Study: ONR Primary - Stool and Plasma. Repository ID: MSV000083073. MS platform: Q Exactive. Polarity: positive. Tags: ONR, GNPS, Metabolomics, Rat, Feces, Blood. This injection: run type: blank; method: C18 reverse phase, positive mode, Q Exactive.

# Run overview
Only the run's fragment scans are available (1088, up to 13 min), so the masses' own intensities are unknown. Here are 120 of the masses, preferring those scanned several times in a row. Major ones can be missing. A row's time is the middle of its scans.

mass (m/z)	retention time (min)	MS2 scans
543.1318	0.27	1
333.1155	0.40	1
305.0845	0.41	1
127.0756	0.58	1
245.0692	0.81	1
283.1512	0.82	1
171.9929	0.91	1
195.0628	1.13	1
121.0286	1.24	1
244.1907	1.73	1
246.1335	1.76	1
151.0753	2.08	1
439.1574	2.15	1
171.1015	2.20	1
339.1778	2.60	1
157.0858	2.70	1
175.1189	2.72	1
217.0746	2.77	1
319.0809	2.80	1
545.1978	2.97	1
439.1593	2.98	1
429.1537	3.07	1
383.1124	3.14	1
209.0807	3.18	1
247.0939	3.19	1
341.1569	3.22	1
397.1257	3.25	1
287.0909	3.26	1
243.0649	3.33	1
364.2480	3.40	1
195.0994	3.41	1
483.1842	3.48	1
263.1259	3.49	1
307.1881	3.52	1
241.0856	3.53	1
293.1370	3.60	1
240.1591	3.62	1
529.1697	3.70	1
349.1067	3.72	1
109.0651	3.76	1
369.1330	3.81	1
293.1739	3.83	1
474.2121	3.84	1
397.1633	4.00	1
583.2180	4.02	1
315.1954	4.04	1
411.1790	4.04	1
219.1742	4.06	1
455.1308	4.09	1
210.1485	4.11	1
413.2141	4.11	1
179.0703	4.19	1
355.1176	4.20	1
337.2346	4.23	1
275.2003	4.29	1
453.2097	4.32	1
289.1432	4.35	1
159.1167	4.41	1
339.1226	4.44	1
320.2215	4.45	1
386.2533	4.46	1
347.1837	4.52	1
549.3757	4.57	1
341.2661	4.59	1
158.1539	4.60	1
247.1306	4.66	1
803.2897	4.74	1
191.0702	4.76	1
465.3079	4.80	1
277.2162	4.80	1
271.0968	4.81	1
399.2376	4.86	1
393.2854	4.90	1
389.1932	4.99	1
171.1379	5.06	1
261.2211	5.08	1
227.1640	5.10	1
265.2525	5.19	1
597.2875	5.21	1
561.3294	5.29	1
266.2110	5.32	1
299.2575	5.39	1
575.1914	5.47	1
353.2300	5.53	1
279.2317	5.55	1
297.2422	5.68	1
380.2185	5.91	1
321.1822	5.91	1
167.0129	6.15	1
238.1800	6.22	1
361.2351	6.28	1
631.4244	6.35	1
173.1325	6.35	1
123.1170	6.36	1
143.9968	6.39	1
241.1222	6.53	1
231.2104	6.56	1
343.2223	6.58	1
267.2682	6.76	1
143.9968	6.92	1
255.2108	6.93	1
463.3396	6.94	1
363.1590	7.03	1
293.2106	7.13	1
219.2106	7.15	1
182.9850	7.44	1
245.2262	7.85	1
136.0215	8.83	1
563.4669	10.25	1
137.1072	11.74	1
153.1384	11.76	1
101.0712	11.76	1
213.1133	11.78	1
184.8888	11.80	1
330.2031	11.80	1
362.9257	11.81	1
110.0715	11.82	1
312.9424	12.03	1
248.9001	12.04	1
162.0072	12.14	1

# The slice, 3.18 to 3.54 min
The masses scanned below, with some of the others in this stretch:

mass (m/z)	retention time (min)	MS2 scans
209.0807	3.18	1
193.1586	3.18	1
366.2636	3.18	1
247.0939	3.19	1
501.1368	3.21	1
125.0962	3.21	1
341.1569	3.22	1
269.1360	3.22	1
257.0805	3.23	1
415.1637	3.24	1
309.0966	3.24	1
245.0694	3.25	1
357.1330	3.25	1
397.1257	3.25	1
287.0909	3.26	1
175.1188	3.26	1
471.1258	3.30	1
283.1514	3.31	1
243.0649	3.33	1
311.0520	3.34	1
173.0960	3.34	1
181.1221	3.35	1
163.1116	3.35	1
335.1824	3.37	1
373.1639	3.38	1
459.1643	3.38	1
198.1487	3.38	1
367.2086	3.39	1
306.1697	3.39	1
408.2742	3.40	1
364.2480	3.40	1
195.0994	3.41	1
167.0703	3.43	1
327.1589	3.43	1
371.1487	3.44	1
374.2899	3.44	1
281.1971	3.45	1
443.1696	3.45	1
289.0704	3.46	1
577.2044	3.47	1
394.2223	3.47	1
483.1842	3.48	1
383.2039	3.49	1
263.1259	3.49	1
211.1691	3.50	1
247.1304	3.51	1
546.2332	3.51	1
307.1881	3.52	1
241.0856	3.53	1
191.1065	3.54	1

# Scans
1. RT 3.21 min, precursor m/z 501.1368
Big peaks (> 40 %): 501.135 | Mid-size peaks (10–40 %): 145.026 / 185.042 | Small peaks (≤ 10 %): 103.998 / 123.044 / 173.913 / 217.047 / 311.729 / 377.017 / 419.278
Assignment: Ion formula C23H26NaO11+; adduct and structure open. (p = 0.91).
Peak assignments: 123.044: C7H7O2+; 145.026: C7H6NaO2+; 185.042: C6H10NaO5+; 217.047: C10H10NaO4+; 501.135: C23H26NaO11+ (precursor)

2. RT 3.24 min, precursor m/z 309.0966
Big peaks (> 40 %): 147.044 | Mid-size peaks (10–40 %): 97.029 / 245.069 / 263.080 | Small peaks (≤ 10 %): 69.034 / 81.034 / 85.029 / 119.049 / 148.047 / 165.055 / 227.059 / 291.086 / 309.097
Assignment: Ion formula C15H17O7+; adduct and structure open. (p = 0.98).
Peak assignments: 81.034: C5H5O+; 97.029: C5H5O2+; 119.049: C8H7O+; 147.044: C9H7O2+; 165.055: C9H9O3+; 309.097: C15H17O7+ (precursor)

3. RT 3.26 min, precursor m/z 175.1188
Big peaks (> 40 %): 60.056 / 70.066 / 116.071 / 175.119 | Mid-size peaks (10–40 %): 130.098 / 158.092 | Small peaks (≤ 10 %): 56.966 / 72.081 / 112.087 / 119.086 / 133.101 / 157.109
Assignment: [M+H]+ of C6H14N4O2; best candidate, uncertain: Arginine, NC(N)=NCCCC(N)C(=O)O. (p = 0.69). Class: Carboxylic acids and derivatives.
Structure candidates for C6H14N4O2 [M+H]+, most likely first: Arginine, NC(N)=NCCCC(N)C(=O)O (0.69); none of these (0.31)
Peak assignments: 70.066: C4H8N+; 72.081: C4H10N+; 112.087: C5H10N3+ (loss of CH5NO2); 116.071: C5H10NO2+ (loss of CH5N3); 130.098: C5H12N3O+ (loss of CH3NO); 158.092: C6H12N3O2+ (loss of NH3); 175.119: C6H15N4O2+ (precursor)

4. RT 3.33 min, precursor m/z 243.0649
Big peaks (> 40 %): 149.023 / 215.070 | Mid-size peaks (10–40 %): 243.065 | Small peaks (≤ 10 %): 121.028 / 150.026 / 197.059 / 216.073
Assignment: Ion formula C14H11O4+; adduct and structure open. (p = 1.00).
Peak assignments: 149.023: C8H5O3+ (loss of C6H6O); 215.070: C13H11O3+ (loss of CO); 243.065: C14H11O4+ (precursor)

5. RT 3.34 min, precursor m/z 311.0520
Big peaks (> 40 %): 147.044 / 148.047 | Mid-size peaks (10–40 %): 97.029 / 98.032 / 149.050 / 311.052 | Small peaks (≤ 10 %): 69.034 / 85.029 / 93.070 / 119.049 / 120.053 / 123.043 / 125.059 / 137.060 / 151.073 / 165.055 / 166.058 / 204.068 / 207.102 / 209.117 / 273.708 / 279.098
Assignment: Tentative composition C15H12NaO6+. Another ion of the same compound would help confirm this.

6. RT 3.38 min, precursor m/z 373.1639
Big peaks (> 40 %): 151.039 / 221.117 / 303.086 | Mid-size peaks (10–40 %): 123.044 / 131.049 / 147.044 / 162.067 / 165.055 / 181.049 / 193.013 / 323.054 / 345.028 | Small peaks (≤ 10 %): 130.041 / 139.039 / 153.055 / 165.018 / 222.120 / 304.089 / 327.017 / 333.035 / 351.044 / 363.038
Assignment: Ion formula C21H25O6+; adduct and structure open. (p = 0.98).
Peak assignments: 123.044: C7H7O2+; 131.049: C9H7O+; 139.039: C7H7O3+; 147.044: C9H7O2+; 151.039: C8H7O3+; 153.055: C8H9O3+; 162.067: C10H10O2+•; 165.018: C8H5O4+; 165.055: C9H9O3+; 181.049: C9H9O4+; 193.013: C9H5O5+; 221.117: C13H17O3+; 303.086: C16H15O6+ (loss of C5H10)

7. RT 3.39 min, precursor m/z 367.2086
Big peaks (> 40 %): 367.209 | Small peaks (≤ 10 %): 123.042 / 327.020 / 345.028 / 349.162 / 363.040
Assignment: Tentative composition C18H32NaO6+. This scan alone may not settle the call.

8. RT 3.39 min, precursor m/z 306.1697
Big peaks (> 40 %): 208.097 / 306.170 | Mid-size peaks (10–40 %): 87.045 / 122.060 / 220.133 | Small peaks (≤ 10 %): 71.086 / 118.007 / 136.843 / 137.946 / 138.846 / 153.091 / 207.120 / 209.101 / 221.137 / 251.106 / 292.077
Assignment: Tentative composition C17H24NO4+. (p = 0.83).
Peak assignments: 71.086: C5H11+; 87.045: C4H7O2+; 122.060: C7H8NO+; 208.097: C11H14NO3+ (loss of C6H10O); 306.170: C17H24NO4+ (precursor)

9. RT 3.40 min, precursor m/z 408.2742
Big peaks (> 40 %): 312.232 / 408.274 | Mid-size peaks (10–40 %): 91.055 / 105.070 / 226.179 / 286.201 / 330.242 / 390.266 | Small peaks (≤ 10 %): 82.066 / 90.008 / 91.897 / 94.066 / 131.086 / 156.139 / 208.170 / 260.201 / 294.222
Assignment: Ion formula C23H38NO5+; adduct and structure open. (p = 1.00).
Peak assignments: 82.066: C5H8N+; 91.055: C7H7+; 94.066: C6H8N+; 105.070: C8H9+; 131.086: C10H11+; 156.139: C9H18NO+; 208.170: C13H22NO+; 260.201: C17H26NO+; 286.201: C15H28NO4+; 294.222: C21H28N+; 312.232: C21H30NO+; 408.274: C23H38NO5+ (precursor)

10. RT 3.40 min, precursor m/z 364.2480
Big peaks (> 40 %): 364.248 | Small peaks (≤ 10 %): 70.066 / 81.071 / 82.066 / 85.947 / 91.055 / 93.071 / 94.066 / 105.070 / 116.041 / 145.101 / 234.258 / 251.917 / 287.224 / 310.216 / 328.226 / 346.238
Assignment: Ion C21H34NO4+, likely [M+H]+ of C21H33NO4; structure open. (p = 0.77).
Structure candidates for C21H33NO4 [M+H]+, most likely first: Cardiopetalidine, CCN1CC2(C)CCC(O)C34C5CC6CCC(O)(C5C6O)C(O)(CC23)C14 (0.28); none of these (0.72)
Peak assignments: 70.066: C4H8N+; 81.071: C6H9+; 82.066: C5H8N+; 91.055: C7H7+; 93.071: C7H9+; 94.066: C6H8N+; 105.070: C8H9+; 145.101: C11H13+; 287.224: C19H29NO+•; 310.216: C21H28NO+ (loss of 3 H2O); 346.238: C21H32NO3+ (loss of H2O); 364.248: C21H34NO4+ (precursor)

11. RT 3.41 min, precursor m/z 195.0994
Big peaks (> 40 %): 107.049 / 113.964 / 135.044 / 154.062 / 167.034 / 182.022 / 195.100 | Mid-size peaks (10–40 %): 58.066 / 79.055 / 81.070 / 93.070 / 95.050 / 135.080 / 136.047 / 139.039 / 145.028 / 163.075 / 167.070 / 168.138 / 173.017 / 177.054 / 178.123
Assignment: Tentative composition C9H16NaO3+. The call may need more than this one scan.

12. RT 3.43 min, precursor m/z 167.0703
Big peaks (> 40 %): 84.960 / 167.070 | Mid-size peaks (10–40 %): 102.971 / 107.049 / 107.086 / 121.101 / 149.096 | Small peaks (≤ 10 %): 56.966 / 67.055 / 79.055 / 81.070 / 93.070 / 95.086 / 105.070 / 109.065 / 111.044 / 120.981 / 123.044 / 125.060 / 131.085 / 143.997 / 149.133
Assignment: Ion formula C9H11O3+; adduct and structure open.

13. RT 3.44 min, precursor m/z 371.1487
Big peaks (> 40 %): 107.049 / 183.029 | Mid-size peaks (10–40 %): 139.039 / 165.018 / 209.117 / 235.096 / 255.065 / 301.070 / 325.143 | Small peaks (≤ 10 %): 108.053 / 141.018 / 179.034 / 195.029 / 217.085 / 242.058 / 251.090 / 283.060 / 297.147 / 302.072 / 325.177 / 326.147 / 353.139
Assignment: Ion C21H23O6+, likely [M+H]+ of C21H22O6; structure open. (p = 0.94).
Peak assignments: 107.049: C7H7O+; 139.039: C7H7O3+; 165.018: C8H5O4+; 179.034: C9H7O4+; 183.029: C8H7O5+; 195.029: C9H7O5+; 209.117: C12H17O3+; 235.096: C13H15O4+; 255.065: C15H11O4+; 283.060: C16H11O5+ (loss of C5H12O); 325.143: C20H21O4+ (loss of CH2O2); 353.139: C21H21O5+ (loss of H2O)

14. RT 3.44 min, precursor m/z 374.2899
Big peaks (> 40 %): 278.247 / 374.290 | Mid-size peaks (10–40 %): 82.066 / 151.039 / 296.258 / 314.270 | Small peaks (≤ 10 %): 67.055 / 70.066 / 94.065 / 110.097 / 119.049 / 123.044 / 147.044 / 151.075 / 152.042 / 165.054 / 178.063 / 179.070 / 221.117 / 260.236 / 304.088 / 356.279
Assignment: Ion C20H40NO5+, likely [M+H]+ of C20H39NO5; structure open. (p = 0.94).
Peak assignments: 67.055: C5H7+; 70.066: C4H8N+; 82.066: C5H8N+; 94.065: C6H8N+; 110.097: C7H12N+; 119.049: C8H7O+; 123.044: C7H7O2+; 147.044: C9H7O2+; 151.039: C8H7O3+; 151.075: C9H11O2+; 165.054: C9H9O3+; 179.070: C10H11O3+; 296.258: C18H34NO2+ (loss of C2H6O3); 314.270: C18H36NO3+ (loss of C2H4O2); 356.279: C20H38NO4+ (loss of H2O); 374.290: C20H40NO5+ (precursor)

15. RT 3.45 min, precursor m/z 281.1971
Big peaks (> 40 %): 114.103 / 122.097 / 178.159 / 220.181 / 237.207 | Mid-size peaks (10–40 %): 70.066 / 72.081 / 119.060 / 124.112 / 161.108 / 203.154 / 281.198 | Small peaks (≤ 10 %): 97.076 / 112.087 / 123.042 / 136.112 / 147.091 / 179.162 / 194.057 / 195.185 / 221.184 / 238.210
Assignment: Tentative composition C14H25N4O2+. (p = 0.53).
Peak assignments: 70.066: C4H8N+; 72.081: C4H10N+; 97.076: C5H9N2+; 112.087: C5H10N3+; 114.103: C5H12N3+; 119.060: C7H7N2+; 122.097: C8H12N+; 124.112: C8H14N+; 136.112: C9H14N+; 147.091: C9H11N2+; 161.108: C10H13N2+; 178.159: C12H20N+; 203.154: C13H19N2+ (loss of CH6N2O2); 220.181: C13H22N3+ (loss of CH3NO2); 237.207: C13H25N4+ (loss of CO2); 281.198: C14H25N4O2+ (precursor)

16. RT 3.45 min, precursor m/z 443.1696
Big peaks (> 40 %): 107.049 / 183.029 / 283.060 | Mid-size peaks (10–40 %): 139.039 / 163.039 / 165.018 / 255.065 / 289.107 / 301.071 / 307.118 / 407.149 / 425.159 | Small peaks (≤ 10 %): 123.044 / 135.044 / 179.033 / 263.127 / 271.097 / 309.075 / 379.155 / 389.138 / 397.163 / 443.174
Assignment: Ion formula C24H27O8+; adduct and structure open. (p = 0.96).
Peak assignments: 107.049: C7H7O+; 123.044: C7H7O2+; 135.044: C8H7O2+; 139.039: C7H7O3+; 163.039: C9H7O3+; 165.018: C8H5O4+; 179.033: C9H7O4+; 183.029: C8H7O5+; 255.065: C15H11O4+; 263.127: C15H19O4+; 271.097: C16H15O4+; 283.060: C16H11O5+; 289.107: C16H17O5+; 301.071: C16H13O6+; 307.118: C16H19O6+; 309.075: C18H13O5+; 379.155: C23H23O5+ (loss of CH2O2 + H2O); 389.138: C24H21O5+ (loss of 3 H2O); 407.149: C24H23O6+ (loss of 2 H2O); 425.159: C24H25O7+ (loss of H2O); 443.174: C24H27O8+ (precursor)

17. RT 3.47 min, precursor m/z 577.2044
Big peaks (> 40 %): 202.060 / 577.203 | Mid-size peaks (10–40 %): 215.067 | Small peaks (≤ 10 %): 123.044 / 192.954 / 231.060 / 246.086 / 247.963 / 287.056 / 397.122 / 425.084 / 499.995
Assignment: Tentative composition C30H34NaO10+. (p = 0.76).
Peak assignments: 123.044: C7H7O2+; 202.060: C10H11NaO3+•; 215.067: C11H12NaO3+; 246.086: C12H15NaO4+•; 287.056: C15H11O6+; 425.084: C20H18NaO9+; 577.203: C30H34NaO10+ (precursor)

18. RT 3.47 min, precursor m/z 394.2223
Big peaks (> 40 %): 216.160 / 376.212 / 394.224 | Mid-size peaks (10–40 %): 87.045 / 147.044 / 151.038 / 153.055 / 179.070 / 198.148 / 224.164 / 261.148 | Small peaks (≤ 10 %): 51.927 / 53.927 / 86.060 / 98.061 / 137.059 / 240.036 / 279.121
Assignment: Tentative composition C21H32NO6+. (p = 0.81).
Peak assignments: 86.060: C4H8NO+; 87.045: C4H7O2+; 98.061: C5H8NO+; 137.059: C8H9O2+; 147.044: C9H7O2+; 151.038: C8H7O3+; 153.055: C8H9O3+; 179.070: C10H11O3+; 198.148: C11H20NO2+; 216.160: C11H22NO3+; 224.164: C13H22NO2+; 261.148: C16H21O3+; 376.212: C21H30NO5+ (loss of H2O); 394.224: C21H32NO6+ (precursor)

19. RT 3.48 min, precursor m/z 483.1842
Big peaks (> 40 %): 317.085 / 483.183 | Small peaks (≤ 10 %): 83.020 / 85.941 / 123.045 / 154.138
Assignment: Ion C21H32NaO11+, likely [M+Na]+ of C21H32O11; structure open. This scan alone may not settle the call. (p = 0.88).
Structure candidates for C21H32O11 [M+Na]+, most likely first: C=C(C)C1CC=C(C(=O)OC2OC(COC3OCC(O)C(O)C3O)C(O)C(O)C2O)CC1 (0.13); CC1(C)C2CC=C(C(=O)OC3OC(COC4OCC(O)C(O)C4O)C(O)C(O)C3O)C1C2 (0.03); none of these (0.84)
Peak assignments: 123.045: C7H7O2+; 317.085: C11H18NaO9+; 483.183: C21H32NaO11+ (precursor)

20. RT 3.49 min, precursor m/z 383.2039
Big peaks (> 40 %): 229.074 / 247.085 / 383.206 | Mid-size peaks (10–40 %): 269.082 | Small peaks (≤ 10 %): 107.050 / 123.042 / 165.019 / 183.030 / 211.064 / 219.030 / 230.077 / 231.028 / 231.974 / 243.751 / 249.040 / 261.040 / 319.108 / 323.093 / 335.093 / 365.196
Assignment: Tentative composition C18H32NaO7+. Much of the strong signal is not assigned to this ion.

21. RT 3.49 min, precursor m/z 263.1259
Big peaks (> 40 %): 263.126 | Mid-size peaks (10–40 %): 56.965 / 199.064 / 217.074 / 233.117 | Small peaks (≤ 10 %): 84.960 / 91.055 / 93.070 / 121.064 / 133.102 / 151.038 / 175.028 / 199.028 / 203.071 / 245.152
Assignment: Mass differences fit CH2O to 233.117. Fragments with one fitting formula: 133.102 C10H13+, 93.070 C7H9+, 91.055 C7H7+. Often a marker: 91.055 (benzyl or tropylium); isomers are possible. No formula scored well. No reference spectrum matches.

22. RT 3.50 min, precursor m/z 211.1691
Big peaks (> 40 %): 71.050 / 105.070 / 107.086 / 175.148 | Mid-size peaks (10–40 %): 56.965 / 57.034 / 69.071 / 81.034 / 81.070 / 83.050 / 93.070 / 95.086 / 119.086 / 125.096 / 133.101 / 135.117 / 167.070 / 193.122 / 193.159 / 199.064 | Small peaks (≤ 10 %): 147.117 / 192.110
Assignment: Ion C13H23O2+, likely [M+H]+ of C13H22O2; structure open. (p = 0.88).
Structure candidates for C13H22O2 [M+H]+, most likely first: CC(=O)CCC=C(C)CCC(=O)C(C)C (in silico) (0.09); C=C1CCC(O)C(C)(C)C1CCC(C)=O (0.07); 4-(4-hydroxy-2,6,6-trimethylcyclohexen-1-yl)butan-2-one, CC(=O)CCC1=C(C)CC(O)CC1(C)C (0.04); none of these (0.80)
Peak assignments: 57.034: C3H5O+; 69.071: C5H9+; 71.050: C4H7O+; 81.034: C5H5O+; 81.070: C6H9+; 83.050: C5H7O+; 93.070: C7H9+; 95.086: C7H11+; 105.070: C8H9+; 107.086: C8H11+; 125.096: C8H13O+ (loss of C5H10O); 133.101: C10H13+; 135.117: C10H15+ (loss of C3H8O2); 147.117: C11H15+; 175.148: C13H19+ (loss of 2 H2O); 193.159: C13H21O+ (loss of H2O)

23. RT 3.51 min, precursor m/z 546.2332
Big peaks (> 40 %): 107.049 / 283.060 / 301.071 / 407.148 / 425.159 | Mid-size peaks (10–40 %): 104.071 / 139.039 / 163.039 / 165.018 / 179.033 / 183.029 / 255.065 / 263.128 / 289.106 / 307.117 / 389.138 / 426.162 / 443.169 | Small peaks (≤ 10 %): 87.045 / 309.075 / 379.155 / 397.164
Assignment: Tentative composition C28H36NO10+. (p = 0.54).
Peak assignments: 87.045: C4H7O2+; 104.071: C4H10NO2+; 107.049: C7H7O+; 139.039: C7H7O3+; 163.039: C9H7O3+; 165.018: C8H5O4+; 179.033: C9H7O4+; 183.029: C8H7O5+; 263.128: C15H19O4+; 283.060: C16H11O5+; 301.071: C16H13O6+; 307.117: C16H19O6+; 379.155: C23H23O5+; 397.164: C23H25O6+; 425.159: C24H25O7+

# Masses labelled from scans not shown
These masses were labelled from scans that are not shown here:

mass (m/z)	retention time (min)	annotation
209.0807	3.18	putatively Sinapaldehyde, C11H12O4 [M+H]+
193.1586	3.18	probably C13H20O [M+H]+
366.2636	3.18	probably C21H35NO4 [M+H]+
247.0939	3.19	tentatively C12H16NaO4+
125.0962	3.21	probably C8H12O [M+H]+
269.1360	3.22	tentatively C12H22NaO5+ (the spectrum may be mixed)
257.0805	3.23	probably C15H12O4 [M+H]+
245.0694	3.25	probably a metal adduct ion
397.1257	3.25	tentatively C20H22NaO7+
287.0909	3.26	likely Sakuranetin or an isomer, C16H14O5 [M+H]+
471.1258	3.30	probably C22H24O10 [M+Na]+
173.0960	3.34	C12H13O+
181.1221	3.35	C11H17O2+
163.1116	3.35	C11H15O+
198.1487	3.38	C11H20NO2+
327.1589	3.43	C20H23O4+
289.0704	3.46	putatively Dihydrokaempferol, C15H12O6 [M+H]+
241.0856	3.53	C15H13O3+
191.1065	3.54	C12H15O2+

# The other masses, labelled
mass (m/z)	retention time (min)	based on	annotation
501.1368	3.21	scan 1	C23H26NaO11+
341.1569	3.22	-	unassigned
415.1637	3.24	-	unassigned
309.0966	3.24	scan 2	C15H17O7+
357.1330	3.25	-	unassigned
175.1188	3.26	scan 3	tentatively Arginine, C6H14N4O2 [M+H]+
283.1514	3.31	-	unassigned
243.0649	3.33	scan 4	C14H11O4+
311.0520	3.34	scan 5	tentatively C15H12NaO6+
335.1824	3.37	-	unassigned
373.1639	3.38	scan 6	C21H25O6+
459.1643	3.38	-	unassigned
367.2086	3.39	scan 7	tentatively C18H32NaO6+
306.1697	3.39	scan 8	tentatively C17H24NO4+
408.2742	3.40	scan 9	C23H38NO5+
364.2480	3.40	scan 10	probably C21H33NO4 [M+H]+
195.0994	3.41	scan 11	tentatively C9H16NaO3+
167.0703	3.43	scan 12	probably C9H11O3+
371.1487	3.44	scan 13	probably C21H22O6 [M+H]+
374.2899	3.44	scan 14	probably C20H39NO5 [M+H]+
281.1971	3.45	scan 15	tentatively C14H25N4O2+
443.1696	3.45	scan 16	C24H27O8+
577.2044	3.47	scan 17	tentatively C30H34NaO10+
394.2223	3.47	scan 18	tentatively C21H32NO6+
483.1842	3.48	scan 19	probably C21H32O11 [M+Na]+
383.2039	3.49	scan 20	tentatively C18H32NaO7+ (the spectrum may be mixed)
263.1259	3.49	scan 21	unassigned
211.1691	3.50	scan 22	probably C13H22O2 [M+H]+
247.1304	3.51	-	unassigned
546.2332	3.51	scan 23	tentatively C28H36NO10+
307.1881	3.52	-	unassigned